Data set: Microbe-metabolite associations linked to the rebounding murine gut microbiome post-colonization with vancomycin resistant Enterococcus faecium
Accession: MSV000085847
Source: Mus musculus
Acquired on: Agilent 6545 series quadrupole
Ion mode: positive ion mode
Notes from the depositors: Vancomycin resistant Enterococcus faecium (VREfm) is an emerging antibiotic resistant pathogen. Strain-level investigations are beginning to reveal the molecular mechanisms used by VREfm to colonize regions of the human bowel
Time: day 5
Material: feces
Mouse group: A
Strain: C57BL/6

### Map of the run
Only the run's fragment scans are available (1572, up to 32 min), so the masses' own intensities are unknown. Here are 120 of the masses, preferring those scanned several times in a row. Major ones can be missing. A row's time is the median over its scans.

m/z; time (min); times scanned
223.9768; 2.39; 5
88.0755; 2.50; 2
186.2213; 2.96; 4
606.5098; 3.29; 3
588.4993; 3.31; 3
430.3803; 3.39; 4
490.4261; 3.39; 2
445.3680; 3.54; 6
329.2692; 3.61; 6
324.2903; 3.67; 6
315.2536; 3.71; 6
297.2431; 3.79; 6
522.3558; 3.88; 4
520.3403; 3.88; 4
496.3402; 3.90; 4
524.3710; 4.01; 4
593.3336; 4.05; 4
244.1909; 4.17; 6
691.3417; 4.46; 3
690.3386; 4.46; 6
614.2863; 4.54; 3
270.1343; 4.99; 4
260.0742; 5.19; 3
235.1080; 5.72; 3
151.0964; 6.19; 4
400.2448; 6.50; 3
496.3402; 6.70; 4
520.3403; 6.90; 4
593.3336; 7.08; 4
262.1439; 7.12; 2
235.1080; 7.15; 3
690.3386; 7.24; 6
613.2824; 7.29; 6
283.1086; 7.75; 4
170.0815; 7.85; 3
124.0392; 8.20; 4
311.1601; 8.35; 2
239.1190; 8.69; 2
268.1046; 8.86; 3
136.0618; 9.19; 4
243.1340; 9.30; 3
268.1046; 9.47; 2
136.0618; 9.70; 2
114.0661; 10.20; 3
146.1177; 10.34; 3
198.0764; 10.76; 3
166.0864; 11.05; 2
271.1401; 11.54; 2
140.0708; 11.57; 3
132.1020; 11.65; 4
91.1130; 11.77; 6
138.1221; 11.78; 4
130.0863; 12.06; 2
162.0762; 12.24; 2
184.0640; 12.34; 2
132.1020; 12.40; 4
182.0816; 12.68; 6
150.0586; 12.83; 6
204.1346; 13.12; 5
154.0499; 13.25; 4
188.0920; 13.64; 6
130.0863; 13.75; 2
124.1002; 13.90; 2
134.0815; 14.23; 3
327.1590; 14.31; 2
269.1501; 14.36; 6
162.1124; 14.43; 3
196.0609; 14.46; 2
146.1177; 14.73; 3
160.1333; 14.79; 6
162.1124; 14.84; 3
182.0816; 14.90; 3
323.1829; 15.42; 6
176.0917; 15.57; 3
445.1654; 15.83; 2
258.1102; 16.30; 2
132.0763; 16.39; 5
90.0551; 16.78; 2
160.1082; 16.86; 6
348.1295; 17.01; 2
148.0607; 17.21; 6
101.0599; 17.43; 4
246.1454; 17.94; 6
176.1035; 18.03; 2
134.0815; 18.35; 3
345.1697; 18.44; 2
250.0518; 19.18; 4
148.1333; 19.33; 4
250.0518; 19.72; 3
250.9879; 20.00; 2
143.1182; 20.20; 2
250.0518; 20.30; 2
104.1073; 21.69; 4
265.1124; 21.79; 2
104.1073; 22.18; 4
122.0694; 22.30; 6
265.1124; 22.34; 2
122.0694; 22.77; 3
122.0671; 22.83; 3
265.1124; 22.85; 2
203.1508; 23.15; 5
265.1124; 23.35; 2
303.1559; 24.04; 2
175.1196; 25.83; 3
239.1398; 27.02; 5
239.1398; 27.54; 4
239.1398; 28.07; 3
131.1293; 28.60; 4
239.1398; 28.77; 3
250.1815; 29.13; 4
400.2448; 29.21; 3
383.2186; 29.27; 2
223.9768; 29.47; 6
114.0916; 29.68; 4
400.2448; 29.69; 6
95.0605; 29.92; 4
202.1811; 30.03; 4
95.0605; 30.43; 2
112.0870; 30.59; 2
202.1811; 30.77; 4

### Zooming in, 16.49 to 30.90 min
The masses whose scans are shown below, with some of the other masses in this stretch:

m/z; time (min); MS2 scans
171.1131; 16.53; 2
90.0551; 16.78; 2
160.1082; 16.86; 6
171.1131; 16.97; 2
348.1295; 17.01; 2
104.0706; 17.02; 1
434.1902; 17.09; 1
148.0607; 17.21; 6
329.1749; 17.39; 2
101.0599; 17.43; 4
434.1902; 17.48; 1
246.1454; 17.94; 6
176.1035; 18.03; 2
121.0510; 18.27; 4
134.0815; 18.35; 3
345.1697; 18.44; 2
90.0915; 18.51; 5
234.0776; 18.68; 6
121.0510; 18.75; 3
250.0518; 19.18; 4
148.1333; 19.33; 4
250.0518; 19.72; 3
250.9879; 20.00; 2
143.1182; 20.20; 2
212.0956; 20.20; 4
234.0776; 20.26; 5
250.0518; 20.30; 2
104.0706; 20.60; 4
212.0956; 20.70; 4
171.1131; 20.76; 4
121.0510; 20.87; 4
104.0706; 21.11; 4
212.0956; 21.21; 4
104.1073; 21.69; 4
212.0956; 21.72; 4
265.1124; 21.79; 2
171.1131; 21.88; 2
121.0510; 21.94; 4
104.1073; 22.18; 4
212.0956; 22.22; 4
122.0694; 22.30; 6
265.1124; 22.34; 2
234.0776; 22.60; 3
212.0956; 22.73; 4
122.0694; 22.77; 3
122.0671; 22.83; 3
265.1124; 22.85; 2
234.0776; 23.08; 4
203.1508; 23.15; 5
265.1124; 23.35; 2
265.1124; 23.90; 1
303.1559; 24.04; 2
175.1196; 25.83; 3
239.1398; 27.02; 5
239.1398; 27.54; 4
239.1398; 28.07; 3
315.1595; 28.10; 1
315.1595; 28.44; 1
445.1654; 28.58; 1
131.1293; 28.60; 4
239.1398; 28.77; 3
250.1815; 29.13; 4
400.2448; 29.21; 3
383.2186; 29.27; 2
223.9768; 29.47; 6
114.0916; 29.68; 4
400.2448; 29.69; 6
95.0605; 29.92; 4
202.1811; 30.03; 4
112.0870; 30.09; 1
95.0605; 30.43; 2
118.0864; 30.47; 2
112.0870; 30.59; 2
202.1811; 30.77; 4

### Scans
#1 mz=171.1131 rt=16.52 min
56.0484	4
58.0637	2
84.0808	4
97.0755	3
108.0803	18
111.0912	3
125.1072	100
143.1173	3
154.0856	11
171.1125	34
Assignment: Composition C8H15N2O2+; not identified further. (p = 1.00).
Assigned peaks:
- 171.1125: precursor
- 154.0856: C8H12NO2+ (NH3 lost)
- 125.1072: C7H13N2+ (CH2O2 lost)
- 108.0803: C7H10N+ (CH5NO2 lost)

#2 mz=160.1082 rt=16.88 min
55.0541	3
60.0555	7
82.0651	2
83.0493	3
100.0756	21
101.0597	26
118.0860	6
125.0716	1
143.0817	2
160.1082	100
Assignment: Ion C6H14N3O2+, likely [M+H]+ of C6H13N3O2; structure open. (p = 0.97).
Assigned peaks:
- 160.1082: precursor
- 143.0817: C6H11N2O2+ (NH3 lost)
- 125.0716: C6H9N2O+ (H2O + NH3 lost)
- 118.0860: C5H12NO2+ (CH2N2 lost)
- 101.0597: C5H9O2+ (CH5N3 lost)
- 100.0756: C5H10NO+ (CH4N2O lost)
- 83.0493: C5H7O+ (CH7N3O lost)
- 82.0651: C5H8N+ (CH6N2O2 lost)
- 55.0541: C4H7+
Possible structures for C6H13N3O2 [M+H]+ (probability):
- delta-guanidinovaleric acid, N=C(N)NCCCCC(=O)O 0.31
- not listed 0.69

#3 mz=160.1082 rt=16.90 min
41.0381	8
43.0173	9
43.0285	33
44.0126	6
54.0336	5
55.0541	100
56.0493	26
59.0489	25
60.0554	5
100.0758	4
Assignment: Ion C6H14N3O2+, likely [M+H]+ of C6H13N3O2; structure open. (p = 1.00).
Assigned peaks:
- 100.0758: C5H10NO+ (CH4N2O lost)
- 59.0489: C3H7O+
- 56.0493: C3H6N+
- 55.0541: C4H7+
- 54.0336: C3H4N+
- 44.0126: CH2NO+
- 43.0173: C2H3O+
- 41.0381: C3H5+
Possible structures for C6H13N3O2 [M+H]+ (probability):
- delta-guanidinovaleric acid, N=C(N)NCCCCC(=O)O 0.29
- not listed 0.71

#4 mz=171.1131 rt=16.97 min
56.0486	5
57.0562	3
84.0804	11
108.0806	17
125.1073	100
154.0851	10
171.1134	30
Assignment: Ion C8H15N2O2+, likely [M+H]+ of C8H14N2O2; structure open. (p = 0.90). Likely class: Carboxylic acids and derivatives.
Assigned peaks:
- 171.1134: precursor
- 154.0851: C8H12NO2+ (NH3 lost)
- 125.1073: C7H13N2+ (CH2O2 lost)
- 108.0806: C7H10N+ (CH5NO2 lost)
- 84.0804: C5H10N+ (C3H5NO2 lost)
- 56.0486: C3H6N+

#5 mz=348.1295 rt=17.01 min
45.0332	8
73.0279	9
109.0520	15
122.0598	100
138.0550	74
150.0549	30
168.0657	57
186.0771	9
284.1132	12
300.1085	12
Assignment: Tentative composition C14H22NO9+. (p = 0.62).
Assigned peaks:
- 284.1132: C13H18NO6+ (CH2O2 + H2O lost)
- 168.0657: C8H10NO3+
- 150.0549: C8H8NO2+
- 138.0550: C7H8NO2+
- 122.0598: C7H8NO+
- 109.0520: C6H7NO+•
- 73.0279: C3H5O2+
- 45.0332: C2H5O+
Possible structures for C14H21NO9 [M+H]+ (probability):
- OCC(O)C(O)c1ccc(OC2OC(CO)C(O)C(O)C2O)cn1 (in silico) 0.10
- not listed 0.90

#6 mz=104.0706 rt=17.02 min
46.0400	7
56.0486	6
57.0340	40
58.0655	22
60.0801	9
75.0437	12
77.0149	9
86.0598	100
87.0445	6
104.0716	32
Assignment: Tentatively 3-aminoisobutanoic acid, CC(CN)C(=O)O or a related isomer (C4H9NO2, [M+H]+). (p = 0.67).
Assigned peaks:
- 104.0716: precursor
- 87.0445: C4H7O2+ (NH3 lost)
- 86.0598: C4H8NO+ (H2O lost)
- 75.0437: C3H7O2+ (CH3N lost)
- 60.0801: C3H10N+ (CO2 lost)
- 58.0655: C3H8N+ (CH2O2 lost)
- 57.0340: C3H5O+ (CH5NO lost)
- 56.0486: C3H6N+ (CH4O2 lost)
Possible structures for C4H9NO2 [M+H]+ (probability):
- 3-aminoisobutanoic acid, CC(CN)C(=O)O 0.38
- not listed 0.62

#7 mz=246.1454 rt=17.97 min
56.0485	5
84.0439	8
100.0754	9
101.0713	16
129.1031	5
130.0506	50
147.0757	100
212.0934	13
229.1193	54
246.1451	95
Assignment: Ion C10H20N3O4+, likely [M+H]+ of C10H19N3O4; structure open. (p = 0.93). Likely class: Carboxylic acids and derivatives. A better scan would help confirm this.
Assigned peaks:
- 246.1451: precursor
- 147.0757: C5H11N2O3+ (C5H9NO lost)
- 130.0506: C5H8NO3+
- 101.0713: C4H9N2O+
- 100.0754: C5H10NO+
- 84.0439: C4H6NO+
- 56.0485: C3H6N+
Possible structures for C10H19N3O4 [M+H]+ (probability):
- 5-amino-2-(5-aminopentanoylamino)-5-oxopentanoic acid, NCCCCC(=O)NC(CCC(N)=O)C(=O)O (in silico) 0.18
- not listed 0.82

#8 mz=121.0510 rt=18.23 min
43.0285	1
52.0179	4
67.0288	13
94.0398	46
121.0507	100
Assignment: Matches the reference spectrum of Purine. Formula C5H4N4, ion [M+H]+, structure c1ncc2nc[nH]c2n1.
Assigned peaks:
- 121.0507: precursor
- 94.0398: C4H4N3+ (HCN lost)
- 67.0288: C3H3N2+ (C2H2N2 lost)
- 52.0179: C3H2N+ (C2H3N3 lost)

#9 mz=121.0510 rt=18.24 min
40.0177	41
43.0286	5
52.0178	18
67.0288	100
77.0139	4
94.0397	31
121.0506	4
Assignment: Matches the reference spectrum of Purine. Formula C5H4N4, ion [M+H]+, structure n1cncc2nc[nH]c12. Belongs to Organoheterocyclic compounds > Imidazopyrimidines.
Assigned peaks:
- 121.0506: precursor
- 94.0397: C4H4N3+ (HCN lost)
- 67.0288: C3H3N2+ (C2H2N2 lost)
- 52.0178: C3H2N+ (C2H3N3 lost)
- 40.0177: C2H2N+ (C3H3N3 lost)

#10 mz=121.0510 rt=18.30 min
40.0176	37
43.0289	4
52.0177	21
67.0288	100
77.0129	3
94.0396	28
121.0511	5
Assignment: Purine, C5H4N4, [M+H]+, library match (level 2). SMILES n1cncc2nc[nH]c12.
Assigned peaks:
- 121.0511: precursor
- 94.0396: C4H4N3+ (HCN lost)
- 67.0288: C3H3N2+ (C2H2N2 lost)
- 52.0177: C3H2N+ (C2H3N3 lost)
- 40.0176: C2H2N+ (C3H3N3 lost)

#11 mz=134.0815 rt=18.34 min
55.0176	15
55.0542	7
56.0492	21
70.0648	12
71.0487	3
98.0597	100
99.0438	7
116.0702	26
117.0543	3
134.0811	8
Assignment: Ion C5H12NO3+, likely [M+H]+ of C5H11NO3; structure open. (p = 0.99).
Assigned peaks:
- 134.0811: precursor
- 116.0702: C5H10NO2+ (H2O lost)
- 99.0438: C5H7O2+ (H2O + NH3 lost)
- 98.0597: C5H8NO+ (2 H2O lost)
- 70.0648: C4H8N+ (CH2O2 + H2O lost)
- 56.0492: C3H6N+ (C2H6O3 lost)
- 55.0542: C4H7+ (CH5NO3 lost)
- 55.0176: C3H3O+
Possible structures for C5H11NO3 [M+H]+ (probability):
- 5-amino-4-hydroxypentanoic acid, NCC(O)CCC(=O)O 0.09
- 4-amino-5-hydroxypentanoic acid, NC(CO)CCC(=O)O 0.05
- not listed 0.86

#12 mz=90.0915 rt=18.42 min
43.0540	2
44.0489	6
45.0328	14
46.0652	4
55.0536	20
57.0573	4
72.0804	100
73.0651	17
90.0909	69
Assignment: Ion C4H12NO+, likely [M+H]+ of C4H11NO; structure open. (p = 1.00). Likely class: Organonitrogen compounds.
Assigned peaks:
- 90.0909: precursor
- 73.0651: C4H9O+ (NH3 lost)
- 72.0804: C4H10N+ (H2O lost)
- 55.0536: C4H7+ (H2O + NH3 lost)
- 46.0652: C2H8N+ (C2H4O lost)
- 45.0328: C2H5O+ (C2H7N lost)
- 44.0489: C2H6N+ (C2H6O lost)
Possible structures for C4H11NO [M+H]+ (probability):
- Dimethylethanolamine, CN(C)CCO 0.40
- 4-Amino-1-butanol, NCCCCO 0.09
- 3-aminobutan-2-ol, CC(N)C(C)O 0.04
- not listed 0.47

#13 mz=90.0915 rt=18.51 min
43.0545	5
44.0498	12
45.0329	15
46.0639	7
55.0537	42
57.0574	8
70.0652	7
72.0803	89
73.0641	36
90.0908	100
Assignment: Composition C4H12NO+; not identified further. (p = 1.00).
Assigned peaks:
- 90.0908: precursor
- 73.0641: C4H9O+ (NH3 lost)
- 72.0803: C4H10N+ (H2O lost)
- 55.0537: C4H7+ (H2O + NH3 lost)
- 45.0329: C2H5O+ (C2H7N lost)
- 44.0498: C2H6N+ (C2H6O lost)
- 43.0545: C3H7+ (CH5NO lost)

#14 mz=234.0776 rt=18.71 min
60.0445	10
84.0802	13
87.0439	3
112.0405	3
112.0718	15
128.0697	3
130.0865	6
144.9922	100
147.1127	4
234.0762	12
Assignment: Ion C7H17NNaO4S+, likely [M+Na]+ of C7H17NO4S; structure open. (p = 0.95). Likely class: Organic sulfonic acids and derivatives.
Assigned peaks:
- 234.0762: precursor
- 144.9922: C3H6NaO3S+ (C4H11NO lost)
- 130.0865: C6H12NO2+
- 84.0802: C5H10N+
- 60.0445: C2H6NO+
Possible structures for C7H17NO4S [M+Na]+ (probability):
- C[N+](C)(CCO)CCCS(=O)(=O)[O-] 0.62
- not listed 0.38

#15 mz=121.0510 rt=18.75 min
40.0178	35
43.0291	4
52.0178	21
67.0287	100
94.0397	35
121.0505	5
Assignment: [M+H]+ of Purine (C5H4N4); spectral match. n1cncc2nc[nH]c12. Class: Organoheterocyclic compounds > Imidazopyrimidines.
Assigned peaks:
- 121.0505: precursor
- 94.0397: C4H4N3+ (HCN lost)
- 67.0287: C3H3N2+ (C2H2N2 lost)
- 52.0178: C3H2N+ (C2H3N3 lost)
- 40.0178: C2H2N+ (C3H3N3 lost)

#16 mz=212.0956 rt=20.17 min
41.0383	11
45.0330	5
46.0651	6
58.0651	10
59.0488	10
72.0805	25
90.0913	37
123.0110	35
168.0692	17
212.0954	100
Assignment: Composition C7H18NO4S+; not identified further. (p = 1.00). Likely class: Organic sulfonic acids and derivatives.
Assigned peaks:
- 212.0954: precursor
- 168.0692: C5H14NO3S+ (C2H4O lost)
- 123.0110: C3H7O3S+ (C4H11NO lost)
- 90.0913: C4H12NO+
- 72.0805: C4H10N+
- 59.0488: C3H7O+
- 58.0651: C3H8N+
- 46.0651: C2H8N+
- 45.0330: C2H5O+
- 41.0383: C3H5+

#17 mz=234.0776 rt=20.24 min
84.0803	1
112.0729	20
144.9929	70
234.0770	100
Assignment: Ion C7H17NNaO4S+, likely [M+Na]+ of C7H17NO4S; structure open. (p = 0.88). Likely class: Organic sulfonic acids and derivatives.
Assigned peaks:
- 234.0770: precursor
- 144.9929: C3H6NaO3S+ (C4H11NO lost)
- 112.0729: C4H11NNaO+
Possible structures for C7H17NO4S [M+Na]+ (probability):
- C[N+](C)(CCO)CCCS(=O)(=O)[O-] 0.51
- not listed 0.49

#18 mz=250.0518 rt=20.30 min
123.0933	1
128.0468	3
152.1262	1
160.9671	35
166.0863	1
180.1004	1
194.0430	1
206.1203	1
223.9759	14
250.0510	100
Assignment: Reads as inorganic or metal-containing ion. (p = 0.80)

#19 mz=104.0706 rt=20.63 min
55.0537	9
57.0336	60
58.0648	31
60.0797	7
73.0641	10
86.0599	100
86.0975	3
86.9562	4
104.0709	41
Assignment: Tentatively 3-aminoisobutanoic acid, CC(CN)C(=O)O or a related isomer (C4H9NO2, [M+H]+). (p = 0.69).
Assigned peaks:
- 104.0709: precursor
- 86.0599: C4H8NO+ (H2O lost)
- 60.0797: C3H10N+ (CO2 lost)
- 58.0648: C3H8N+ (CH2O2 lost)
- 57.0336: C3H5O+ (CH5NO lost)
Possible structures for C4H9NO2 [M+H]+ (probability):
- 3-aminoisobutanoic acid, CC(CN)C(=O)O 0.39
- not listed 0.61

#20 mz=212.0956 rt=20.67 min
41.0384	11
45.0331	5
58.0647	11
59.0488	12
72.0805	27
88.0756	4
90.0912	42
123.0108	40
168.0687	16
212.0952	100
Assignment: Composition C7H18NO4S+; not identified further. (p = 1.00).
Assigned peaks:
- 212.0952: precursor
- 168.0687: C5H14NO3S+ (C2H4O lost)
- 123.0108: C3H7O3S+ (C4H11NO lost)
- 90.0912: C4H12NO+
- 88.0756: C4H10NO+
- 72.0805: C4H10N+
- 59.0488: C3H7O+
- 58.0647: C3H8N+
- 45.0331: C2H5O+
- 41.0384: C3H5+

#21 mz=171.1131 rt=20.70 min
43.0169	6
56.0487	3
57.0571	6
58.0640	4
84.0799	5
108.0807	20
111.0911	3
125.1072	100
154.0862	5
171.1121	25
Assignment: Ion C8H15N2O2+, likely [M+H]+ of C8H14N2O2; structure open. (p = 0.89). Likely class: Carboxylic acids and derivatives.
Assigned peaks:
- 171.1121: precursor
- 154.0862: C8H12NO2+ (NH3 lost)
- 125.1072: C7H13N2+ (CH2O2 lost)
- 108.0807: C7H10N+ (CH5NO2 lost)
- 84.0799: C5H10N+ (C3H5NO2 lost)
- 43.0169: C2H3O+

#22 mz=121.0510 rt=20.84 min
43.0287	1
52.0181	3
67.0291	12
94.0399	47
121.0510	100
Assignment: Likely Purine, c1ncc2nc[nH]c2n1 (C5H4N4, [M+H]+). (p = 0.86).
Assigned peaks:
- 121.0510: precursor
- 94.0399: C4H4N3+ (HCN lost)
- 67.0291: C3H3N2+ (C2H2N2 lost)
- 52.0181: C3H2N+ (C2H3N3 lost)
Possible structures for C5H4N4 [M+H]+ (probability):
- Purine, c1ncc2nc[nH]c2n1 0.86
- not listed 0.14

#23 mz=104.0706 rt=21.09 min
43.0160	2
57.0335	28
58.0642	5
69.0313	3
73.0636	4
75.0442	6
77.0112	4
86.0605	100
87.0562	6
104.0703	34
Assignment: Tentatively 3-aminoisobutanoic acid, CC(CN)C(=O)O or a related isomer (C4H9NO2, [M+H]+). (p = 0.69).
Assigned peaks:
- 104.0703: precursor
- 86.0605: C4H8NO+ (H2O lost)
- 75.0442: C3H7O2+ (CH3N lost)
- 58.0642: C3H8N+ (CH2O2 lost)
- 57.0335: C3H5O+ (CH5NO lost)
Possible structures for C4H9NO2 [M+H]+ (probability):
- 3-aminoisobutanoic acid, CC(CN)C(=O)O 0.39
- not listed 0.61

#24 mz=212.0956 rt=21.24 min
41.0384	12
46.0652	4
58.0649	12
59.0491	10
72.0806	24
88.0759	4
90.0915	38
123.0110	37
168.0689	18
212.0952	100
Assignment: Composition C7H18NO4S+; not identified further. (p = 1.00). Likely class: Organic sulfonic acids and derivatives.
Assigned peaks:
- 212.0952: precursor
- 168.0689: C5H14NO3S+ (C2H4O lost)
- 123.0110: C3H7O3S+ (C4H11NO lost)
- 90.0915: C4H12NO+
- 88.0759: C4H10NO+
- 72.0806: C4H10N+
- 59.0491: C3H7O+
- 58.0649: C3H8N+
- 46.0652: C2H8N+
- 41.0384: C3H5+

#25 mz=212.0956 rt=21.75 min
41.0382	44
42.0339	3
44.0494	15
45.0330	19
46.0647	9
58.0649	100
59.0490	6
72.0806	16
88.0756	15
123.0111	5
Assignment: Likely C[N+](C)(CCO)CCCS(=O)(=O)[O-] (C7H18NO4S, [M]+). (p = 0.81). Likely class: Organic sulfonic acids and derivatives.
Assigned peaks:
- 123.0111: C3H7O3S+ (C4H11NO lost)
- 88.0756: C4H10NO+
- 72.0806: C4H10N+
- 59.0490: C3H7O+
- 58.0649: C3H8N+ dimethyliminium
- 46.0647: C2H8N+
- 45.0330: C2H5O+
- 44.0494: C2H6N+
- 41.0382: C3H5+
Possible structures for C7H17NO4S [M]+ (probability):
- C[N+](C)(CCO)CCCS(=O)(=O)[O-] 0.81
- not listed 0.19

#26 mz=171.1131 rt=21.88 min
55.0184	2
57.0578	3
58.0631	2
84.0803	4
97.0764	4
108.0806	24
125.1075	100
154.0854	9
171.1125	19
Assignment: Ion C8H15N2O2+, likely [M+H]+ of C8H14N2O2; structure open. (p = 0.89). Likely class: Carboxylic acids and derivatives.
Assigned peaks:
- 171.1125: precursor
- 154.0854: C8H12NO2+ (NH3 lost)
- 125.1075: C7H13N2+ (CH2O2 lost)
- 108.0806: C7H10N+ (CH5NO2 lost)
- 84.0803: C5H10N+ (C3H5NO2 lost)

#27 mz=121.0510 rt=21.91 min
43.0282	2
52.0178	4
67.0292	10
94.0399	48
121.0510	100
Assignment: Likely Purine, c1ncc2nc[nH]c2n1 (C5H4N4, [M+H]+). (p = 0.86).
Assigned peaks:
- 121.0510: precursor
- 94.0399: C4H4N3+ (HCN lost)
- 67.0292: C3H3N2+ (C2H2N2 lost)
- 52.0178: C3H2N+ (C2H3N3 lost)
Possible structures for C5H4N4 [M+H]+ (probability):
- Purine, c1ncc2nc[nH]c2n1 0.86
- not listed 0.14

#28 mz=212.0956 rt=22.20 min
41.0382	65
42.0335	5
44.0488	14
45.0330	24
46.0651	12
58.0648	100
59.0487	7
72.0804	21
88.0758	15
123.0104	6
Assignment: Likely C[N+](C)(CCO)CCCS(=O)(=O)[O-] (C7H18NO4S, [M]+). (p = 0.81). Likely class: Organic sulfonic acids and derivatives.
Assigned peaks:
- 123.0104: C3H7O3S+ (C4H11NO lost)
- 88.0758: C4H10NO+
- 72.0804: C4H10N+
- 59.0487: C3H7O+
- 58.0648: C3H8N+ dimethyliminium
- 46.0651: C2H8N+
- 45.0330: C2H5O+
- 44.0488: C2H6N+
- 42.0335: C2H4N+
- 41.0382: C3H5+
Possible structures for C7H17NO4S [M]+ (probability):
- C[N+](C)(CCO)CCCS(=O)(=O)[O-] 0.81
- not listed 0.19

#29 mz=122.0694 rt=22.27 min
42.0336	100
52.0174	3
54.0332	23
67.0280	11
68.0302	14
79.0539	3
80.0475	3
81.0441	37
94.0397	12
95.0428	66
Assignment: Small ions: 94.0397 C4H4N3+, 81.0441 C4H5N2+, 54.0332 C3H4N+, 42.0336 C2H4N+.

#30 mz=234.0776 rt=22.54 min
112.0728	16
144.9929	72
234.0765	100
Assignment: Ion C7H17NNaO4S+, likely [M+Na]+ of C7H17NO4S; structure open. (p = 0.87).
Assigned peaks:
- 234.0765: precursor
- 144.9929: C3H6NaO3S+ (C4H11NO lost)
- 112.0728: C4H11NNaO+
Possible structures for C7H17NO4S [M+Na]+ (probability):
- C[N+](C)(CCO)CCCS(=O)(=O)[O-] 0.51
- not listed 0.49

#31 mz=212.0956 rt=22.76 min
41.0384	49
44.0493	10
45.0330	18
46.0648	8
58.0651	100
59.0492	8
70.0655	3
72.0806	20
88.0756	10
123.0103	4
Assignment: Likely C[N+](C)(CCO)CCCS(=O)(=O)[O-] (C7H18NO4S, [M]+). (p = 0.81). Likely class: Organic sulfonic acids and derivatives.
Assigned peaks:
- 123.0103: C3H7O3S+ (C4H11NO lost)
- 88.0756: C4H10NO+
- 72.0806: C4H10N+
- 59.0492: C3H7O+
- 58.0651: C3H8N+ dimethyliminium
- 46.0648: C2H8N+
- 45.0330: C2H5O+
- 44.0493: C2H6N+
- 41.0384: C3H5+
Possible structures for C7H17NO4S [M]+ (probability):
- C[N+](C)(CCO)CCCS(=O)(=O)[O-] 0.81
- not listed 0.19

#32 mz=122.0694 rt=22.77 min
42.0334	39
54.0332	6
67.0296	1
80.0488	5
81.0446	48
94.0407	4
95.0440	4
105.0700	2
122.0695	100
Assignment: Small ions: 81.0446 C4H5N2+, 42.0334 C2H4N+.

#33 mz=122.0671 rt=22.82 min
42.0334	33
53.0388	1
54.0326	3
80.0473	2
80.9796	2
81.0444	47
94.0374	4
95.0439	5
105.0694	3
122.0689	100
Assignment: Small ions: 42.0334 C2H4N+.

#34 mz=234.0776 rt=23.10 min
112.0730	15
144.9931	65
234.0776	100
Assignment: Ion C7H17NNaO4S+, likely [M+Na]+ of C7H17NO4S; structure open. (p = 0.92). Likely class: Organic sulfonic acids and derivatives. A better scan would help confirm this.
Assigned peaks:
- 234.0776: precursor
- 144.9931: C3H6NaO3S+ (C4H11NO lost)
- 112.0730: C4H11NNaO+
Possible structures for C7H17NO4S [M+Na]+ (probability):
- C[N+](C)(CCO)CCCS(=O)(=O)[O-] 0.48
- not listed 0.52

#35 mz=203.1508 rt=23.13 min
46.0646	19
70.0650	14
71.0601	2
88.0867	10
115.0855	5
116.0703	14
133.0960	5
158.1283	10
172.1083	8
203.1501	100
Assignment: [M+H]+ of C8H18N4O2; best candidate, uncertain: Symmetric dimethylarginine, CN=C(NC)NCCCC(N)C(=O)O. (p = 0.51). Likely class: Carboxylic acids and derivatives.
Assigned peaks:
- 203.1501: precursor
- 172.1083: C7H14N3O2+ (CH5N lost)
- 158.1283: C7H16N3O+ (CH3NO lost)
- 133.0960: C5H13N2O2+ (C3H6N2 lost)
- 116.0703: C5H10NO2+ (C3H9N3 lost)
- 115.0855: C5H11N2O+ (C3H8N2O lost)
- 88.0867: C3H10N3+
- 71.0601: C3H7N2+
- 70.0650: C4H8N+
- 46.0646: C2H8N+
Possible structures for C8H18N4O2 [M+H]+ (probability):
- Symmetric dimethylarginine, CN=C(NC)NCCCC(N)C(=O)O 0.51
- N,N-dimethylarginine, [H]N=C(NCCCC(N)C(=O)O)N(C)C 0.12
- not listed 0.37

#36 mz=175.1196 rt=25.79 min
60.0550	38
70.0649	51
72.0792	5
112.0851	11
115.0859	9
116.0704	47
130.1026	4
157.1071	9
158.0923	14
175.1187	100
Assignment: Putatively Arginine (C6H14N4O2, [M+H]+): N=C(N)NCCCC(N)C(=O)O. Compound class: Carboxylic acids and derivatives.
Assigned peaks:
- 175.1187: precursor
- 158.0923: C6H12N3O2+ (NH3 lost)
- 157.1071: C6H13N4O+ (H2O lost)
- 116.0704: C5H10NO2+ (CH5N3 lost)
- 70.0649: C4H8N+

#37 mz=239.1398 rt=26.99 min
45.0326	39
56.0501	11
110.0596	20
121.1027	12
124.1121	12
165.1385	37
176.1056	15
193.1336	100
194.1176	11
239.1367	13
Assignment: Composition C12H19N2O3+; not identified further. (p = 0.98). Likely class: Carboxylic acids and derivatives.
Assigned peaks:
- 239.1367: precursor
- 194.1176: C11H16NO2+ (CH3NO lost)
- 193.1336: C11H17N2O+ (CH2O2 lost)
- 165.1385: C10H17N2+ (C2H2O3 lost)
- 124.1121: C8H14N+
- 110.0596: C6H8NO+
- 56.0501: C3H6N+
- 45.0326: C2H5O+

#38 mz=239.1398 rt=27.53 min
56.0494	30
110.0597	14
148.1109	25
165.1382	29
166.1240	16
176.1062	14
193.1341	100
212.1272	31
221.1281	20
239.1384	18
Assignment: Composition C12H19N2O3+; not identified further. (p = 0.98). Likely class: Carboxylic acids and derivatives.
Assigned peaks:
- 239.1384: precursor
- 221.1281: C12H17N2O2+ (H2O lost)
- 212.1272: C11H18NO3+ (HCN lost)
- 193.1341: C11H17N2O+ (CH2O2 lost)
- 176.1062: C11H14NO+ (CH5NO2 lost)
- 165.1382: C10H17N2+ (C2H2O3 lost)
- 148.1109: C10H14N+ (C2H5NO3 lost)
- 110.0597: C6H8NO+
- 56.0494: C3H6N+

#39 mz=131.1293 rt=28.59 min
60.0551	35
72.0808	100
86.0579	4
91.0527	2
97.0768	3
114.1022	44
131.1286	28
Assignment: Likely Agmatine, N=C(N)NCCCCN or a close isomer (C5H14N4, [M+H]+). (p = 0.87). Likely class: Organonitrogen compounds.
Assigned peaks:
- 131.1286: precursor
- 114.1022: C5H12N3+ (NH3 lost)
- 72.0808: C4H10N+ (CH5N3 lost)
Possible structures for C5H14N4 [M+H]+ (probability):
- Agmatine, N=C(N)NCCCCN 0.47
- not listed 0.53

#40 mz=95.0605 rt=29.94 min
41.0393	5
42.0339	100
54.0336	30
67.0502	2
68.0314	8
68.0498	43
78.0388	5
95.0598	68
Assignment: Composition C5H7N2+; not identified further. (p = 1.00).
Assigned peaks:
- 95.0598: precursor
- 68.0498: C4H6N+ (HCN lost)
- 54.0336: C3H4N+ (C2H3N lost)
- 42.0339: C2H4N+ (C3H3N lost)
- 41.0393: C3H5+ (C2H2N2 lost)

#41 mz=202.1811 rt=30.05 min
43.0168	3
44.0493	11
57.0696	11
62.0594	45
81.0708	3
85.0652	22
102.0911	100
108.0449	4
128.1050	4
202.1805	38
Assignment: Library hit: 4-Hydroxy-1-(2-hydroxyethyl)-2,2,6,6-tetramethylpiperidine; C11H23NO2; [M+H]+; CC1(C)CC(O)CC(C)(C)N1CCO.
Assigned peaks:
- 202.1805: precursor
- 102.0911: C5H12NO+
- 85.0652: C5H9O+
- 62.0594: C2H8NO+
- 57.0696: C4H9+
- 44.0493: C2H6N+

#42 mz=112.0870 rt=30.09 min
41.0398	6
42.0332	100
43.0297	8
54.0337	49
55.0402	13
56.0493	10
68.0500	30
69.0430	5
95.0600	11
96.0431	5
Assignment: Ion C5H10N3+, likely [M+H]+ of C5H9N3; structure open. (p = 0.99).
Assigned peaks:
- 95.0600: C5H7N2+ (NH3 lost)
- 68.0500: C4H6N+ (CH4N2 lost)
- 56.0493: C3H6N+ (C2H4N2 lost)
- 54.0337: C3H4N+ (C2H6N2 lost)
- 42.0332: C2H4N+ (C3H6N2 lost)

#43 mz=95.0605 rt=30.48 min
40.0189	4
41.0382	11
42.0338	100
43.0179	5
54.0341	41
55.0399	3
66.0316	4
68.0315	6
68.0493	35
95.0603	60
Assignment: Composition C5H7N2+; not identified further. (p = 1.00).
Assigned peaks:
- 95.0603: precursor
- 68.0493: C4H6N+ (HCN lost)
- 54.0341: C3H4N+ (C2H3N lost)
- 42.0338: C2H4N+ (C3H3N lost)
- 41.0382: C3H5+ (C2H2N2 lost)

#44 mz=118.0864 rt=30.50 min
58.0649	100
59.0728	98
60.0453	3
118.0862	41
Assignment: Composition C5H12NO2+; not identified further. (p = 1.00). Likely class: Carboxylic acids and derivatives.
Assigned peaks:
- 118.0862: precursor
- 58.0649: C3H8N+ (C2H4O2 lost)

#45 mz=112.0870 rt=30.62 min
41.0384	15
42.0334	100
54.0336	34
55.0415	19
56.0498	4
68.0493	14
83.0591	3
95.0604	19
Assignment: Ion C5H10N3+, likely [M+H]+ of C5H9N3; structure open. (p = 0.99).
Assigned peaks:
- 95.0604: C5H7N2+ (NH3 lost)
- 68.0493: C4H6N+ (CH4N2 lost)
- 56.0498: C3H6N+ (C2H4N2 lost)
- 54.0336: C3H4N+ (C2H6N2 lost)
- 42.0334: C2H4N+ (C3H6N2 lost)
- 41.0384: C3H5+ (C2H5N3 lost)

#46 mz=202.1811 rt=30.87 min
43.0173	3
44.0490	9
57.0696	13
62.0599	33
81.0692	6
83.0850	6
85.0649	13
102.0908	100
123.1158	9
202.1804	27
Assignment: 4-Hydroxy-1-(2-hydroxyethyl)-2,2,6,6-tetramethylpiperidine, C11H23NO2, [M+H]+, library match (level 2). SMILES CC1(C)CC(O)CC(C)(C)N1CCO.
Assigned peaks:
- 202.1804: precursor
- 123.1158: C9H15+
- 102.0908: C5H12NO+
- 85.0649: C5H9O+
- 83.0850: C6H11+
- 81.0692: C6H9+
- 62.0599: C2H8NO+
- 57.0696: C4H9+
- 44.0490: C2H6N+

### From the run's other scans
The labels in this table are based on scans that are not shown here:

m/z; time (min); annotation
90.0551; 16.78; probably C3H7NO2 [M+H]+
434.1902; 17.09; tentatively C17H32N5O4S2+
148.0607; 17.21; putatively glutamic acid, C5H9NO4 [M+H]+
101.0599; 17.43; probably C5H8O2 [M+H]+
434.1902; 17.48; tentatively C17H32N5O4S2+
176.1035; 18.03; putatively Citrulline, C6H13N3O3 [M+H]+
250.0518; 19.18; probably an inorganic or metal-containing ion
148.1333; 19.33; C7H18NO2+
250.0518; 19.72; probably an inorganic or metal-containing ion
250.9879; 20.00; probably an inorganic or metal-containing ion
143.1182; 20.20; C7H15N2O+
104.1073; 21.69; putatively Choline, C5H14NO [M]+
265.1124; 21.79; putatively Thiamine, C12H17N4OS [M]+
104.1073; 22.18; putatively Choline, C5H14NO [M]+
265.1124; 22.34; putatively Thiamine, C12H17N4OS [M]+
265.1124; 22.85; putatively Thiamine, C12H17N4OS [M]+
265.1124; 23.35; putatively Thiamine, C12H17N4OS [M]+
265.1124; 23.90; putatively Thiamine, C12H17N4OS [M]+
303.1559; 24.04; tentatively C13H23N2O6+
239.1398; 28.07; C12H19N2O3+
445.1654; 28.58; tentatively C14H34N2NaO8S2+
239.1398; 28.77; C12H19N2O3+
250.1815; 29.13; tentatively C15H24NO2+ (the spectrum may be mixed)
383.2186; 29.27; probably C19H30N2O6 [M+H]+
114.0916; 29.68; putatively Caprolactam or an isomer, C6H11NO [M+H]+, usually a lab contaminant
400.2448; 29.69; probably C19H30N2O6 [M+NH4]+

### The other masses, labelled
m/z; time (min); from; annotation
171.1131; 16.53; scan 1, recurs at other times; C8H15N2O2+ (perhaps background, or a peak's tail)
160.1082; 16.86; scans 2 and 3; probably C6H13N3O2 [M+H]+
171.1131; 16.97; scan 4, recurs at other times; probably C8H14N2O2 [M+H]+ (perhaps background, or a peak's tail)
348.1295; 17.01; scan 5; tentatively C14H22NO9+
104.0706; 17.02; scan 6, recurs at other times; tentatively 3-aminoisobutanoic acid or an isomer, C4H9NO2 [M+H]+ (perhaps background, or a peak's tail)
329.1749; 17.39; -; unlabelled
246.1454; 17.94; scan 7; probably C10H19N3O4 [M+H]+
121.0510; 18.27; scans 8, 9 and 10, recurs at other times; putatively Purine, C5H4N4 [M+H]+ (perhaps background, or a peak's tail)
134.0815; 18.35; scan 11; probably C5H11NO3 [M+H]+
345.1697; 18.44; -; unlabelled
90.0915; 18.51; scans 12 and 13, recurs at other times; probably C4H11NO [M+H]+ (perhaps background, or a peak's tail)
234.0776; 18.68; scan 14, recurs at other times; probably C7H17NO4S [M+Na]+ (perhaps background, or a peak's tail)
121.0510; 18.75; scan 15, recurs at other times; putatively Purine, C5H4N4 [M+H]+ (perhaps background, or a peak's tail)
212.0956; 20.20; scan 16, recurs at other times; C7H18NO4S+ (perhaps background, or a peak's tail)
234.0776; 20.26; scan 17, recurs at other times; probably C7H17NO4S [M+Na]+ (perhaps background, or a peak's tail)
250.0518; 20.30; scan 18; probably an inorganic or metal-containing ion
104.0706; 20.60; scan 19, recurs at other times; tentatively 3-aminoisobutanoic acid or an isomer, C4H9NO2 [M+H]+ (perhaps background, or a peak's tail)
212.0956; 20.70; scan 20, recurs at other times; C7H18NO4S+ (perhaps background, or a peak's tail)
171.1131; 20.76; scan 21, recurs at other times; probably C8H14N2O2 [M+H]+ (perhaps background, or a peak's tail)
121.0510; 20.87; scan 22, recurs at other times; likely Purine, C5H4N4 [M+H]+ (perhaps background, or a peak's tail)
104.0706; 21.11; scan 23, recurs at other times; tentatively 3-aminoisobutanoic acid or an isomer, C4H9NO2 [M+H]+ (perhaps background, or a peak's tail)
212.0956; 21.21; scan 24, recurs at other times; C7H18NO4S+ (perhaps background, or a peak's tail)
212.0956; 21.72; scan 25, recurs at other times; likely C[N+](C)(CCO)CCCS(=O)(=O)[O-], C7H18NO4S [M]+, usually a lab contaminant (perhaps background, or a peak's tail)
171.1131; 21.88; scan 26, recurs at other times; probably C8H14N2O2 [M+H]+ (perhaps background, or a peak's tail)
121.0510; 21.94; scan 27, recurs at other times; likely Purine, C5H4N4 [M+H]+ (perhaps background, or a peak's tail)
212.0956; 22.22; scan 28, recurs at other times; likely C[N+](C)(CCO)CCCS(=O)(=O)[O-], C7H18NO4S [M]+, usually a lab contaminant (perhaps background, or a peak's tail)
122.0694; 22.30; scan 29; unlabelled
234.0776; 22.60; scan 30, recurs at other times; probably C7H17NO4S [M+Na]+ (perhaps background, or a peak's tail)
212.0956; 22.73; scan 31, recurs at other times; likely C[N+](C)(CCO)CCCS(=O)(=O)[O-], C7H18NO4S [M]+, usually a lab contaminant (perhaps background, or a peak's tail)
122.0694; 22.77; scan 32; unlabelled
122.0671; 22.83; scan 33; unlabelled
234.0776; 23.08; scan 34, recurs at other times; probably C7H17NO4S [M+Na]+ (perhaps background, or a peak's tail)
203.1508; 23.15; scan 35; tentatively Symmetric dimethylarginine, C8H18N4O2 [M+H]+
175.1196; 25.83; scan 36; putatively Arginine, C6H14N4O2 [M+H]+
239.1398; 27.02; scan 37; C12H19N2O3+
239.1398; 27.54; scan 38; C12H19N2O3+
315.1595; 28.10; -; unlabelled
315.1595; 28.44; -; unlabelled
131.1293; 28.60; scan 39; likely Agmatine or an isomer, C5H14N4 [M+H]+
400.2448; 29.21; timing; probably [M+NH4]+ of the molecule that gives 383.2186 (C19H30N2O6)
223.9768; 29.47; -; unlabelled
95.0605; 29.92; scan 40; C5H7N2+
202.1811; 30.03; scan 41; putatively 4-Hydroxy-1-(2-hydroxyethyl)-2,2,6,6-tetramethylpiperidine, C11H23NO2 [M+H]+, usually a lab contaminant
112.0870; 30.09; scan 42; probably C5H9N3 [M+H]+
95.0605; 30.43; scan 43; C5H7N2+
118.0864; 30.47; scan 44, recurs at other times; C5H12NO2+ (perhaps background, or a peak's tail)
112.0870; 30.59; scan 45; probably C5H9N3 [M+H]+
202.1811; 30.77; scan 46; putatively 4-Hydroxy-1-(2-hydroxyethyl)-2,2,6,6-tetramethylpiperidine, C11H23NO2 [M+H]+, usually a lab contaminant

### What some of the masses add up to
- At 29.27 min, 2 masses probably come from one molecule, C19H30N2O6: 383.2186 [M+H]+ and 400.2448 [M+NH4]+.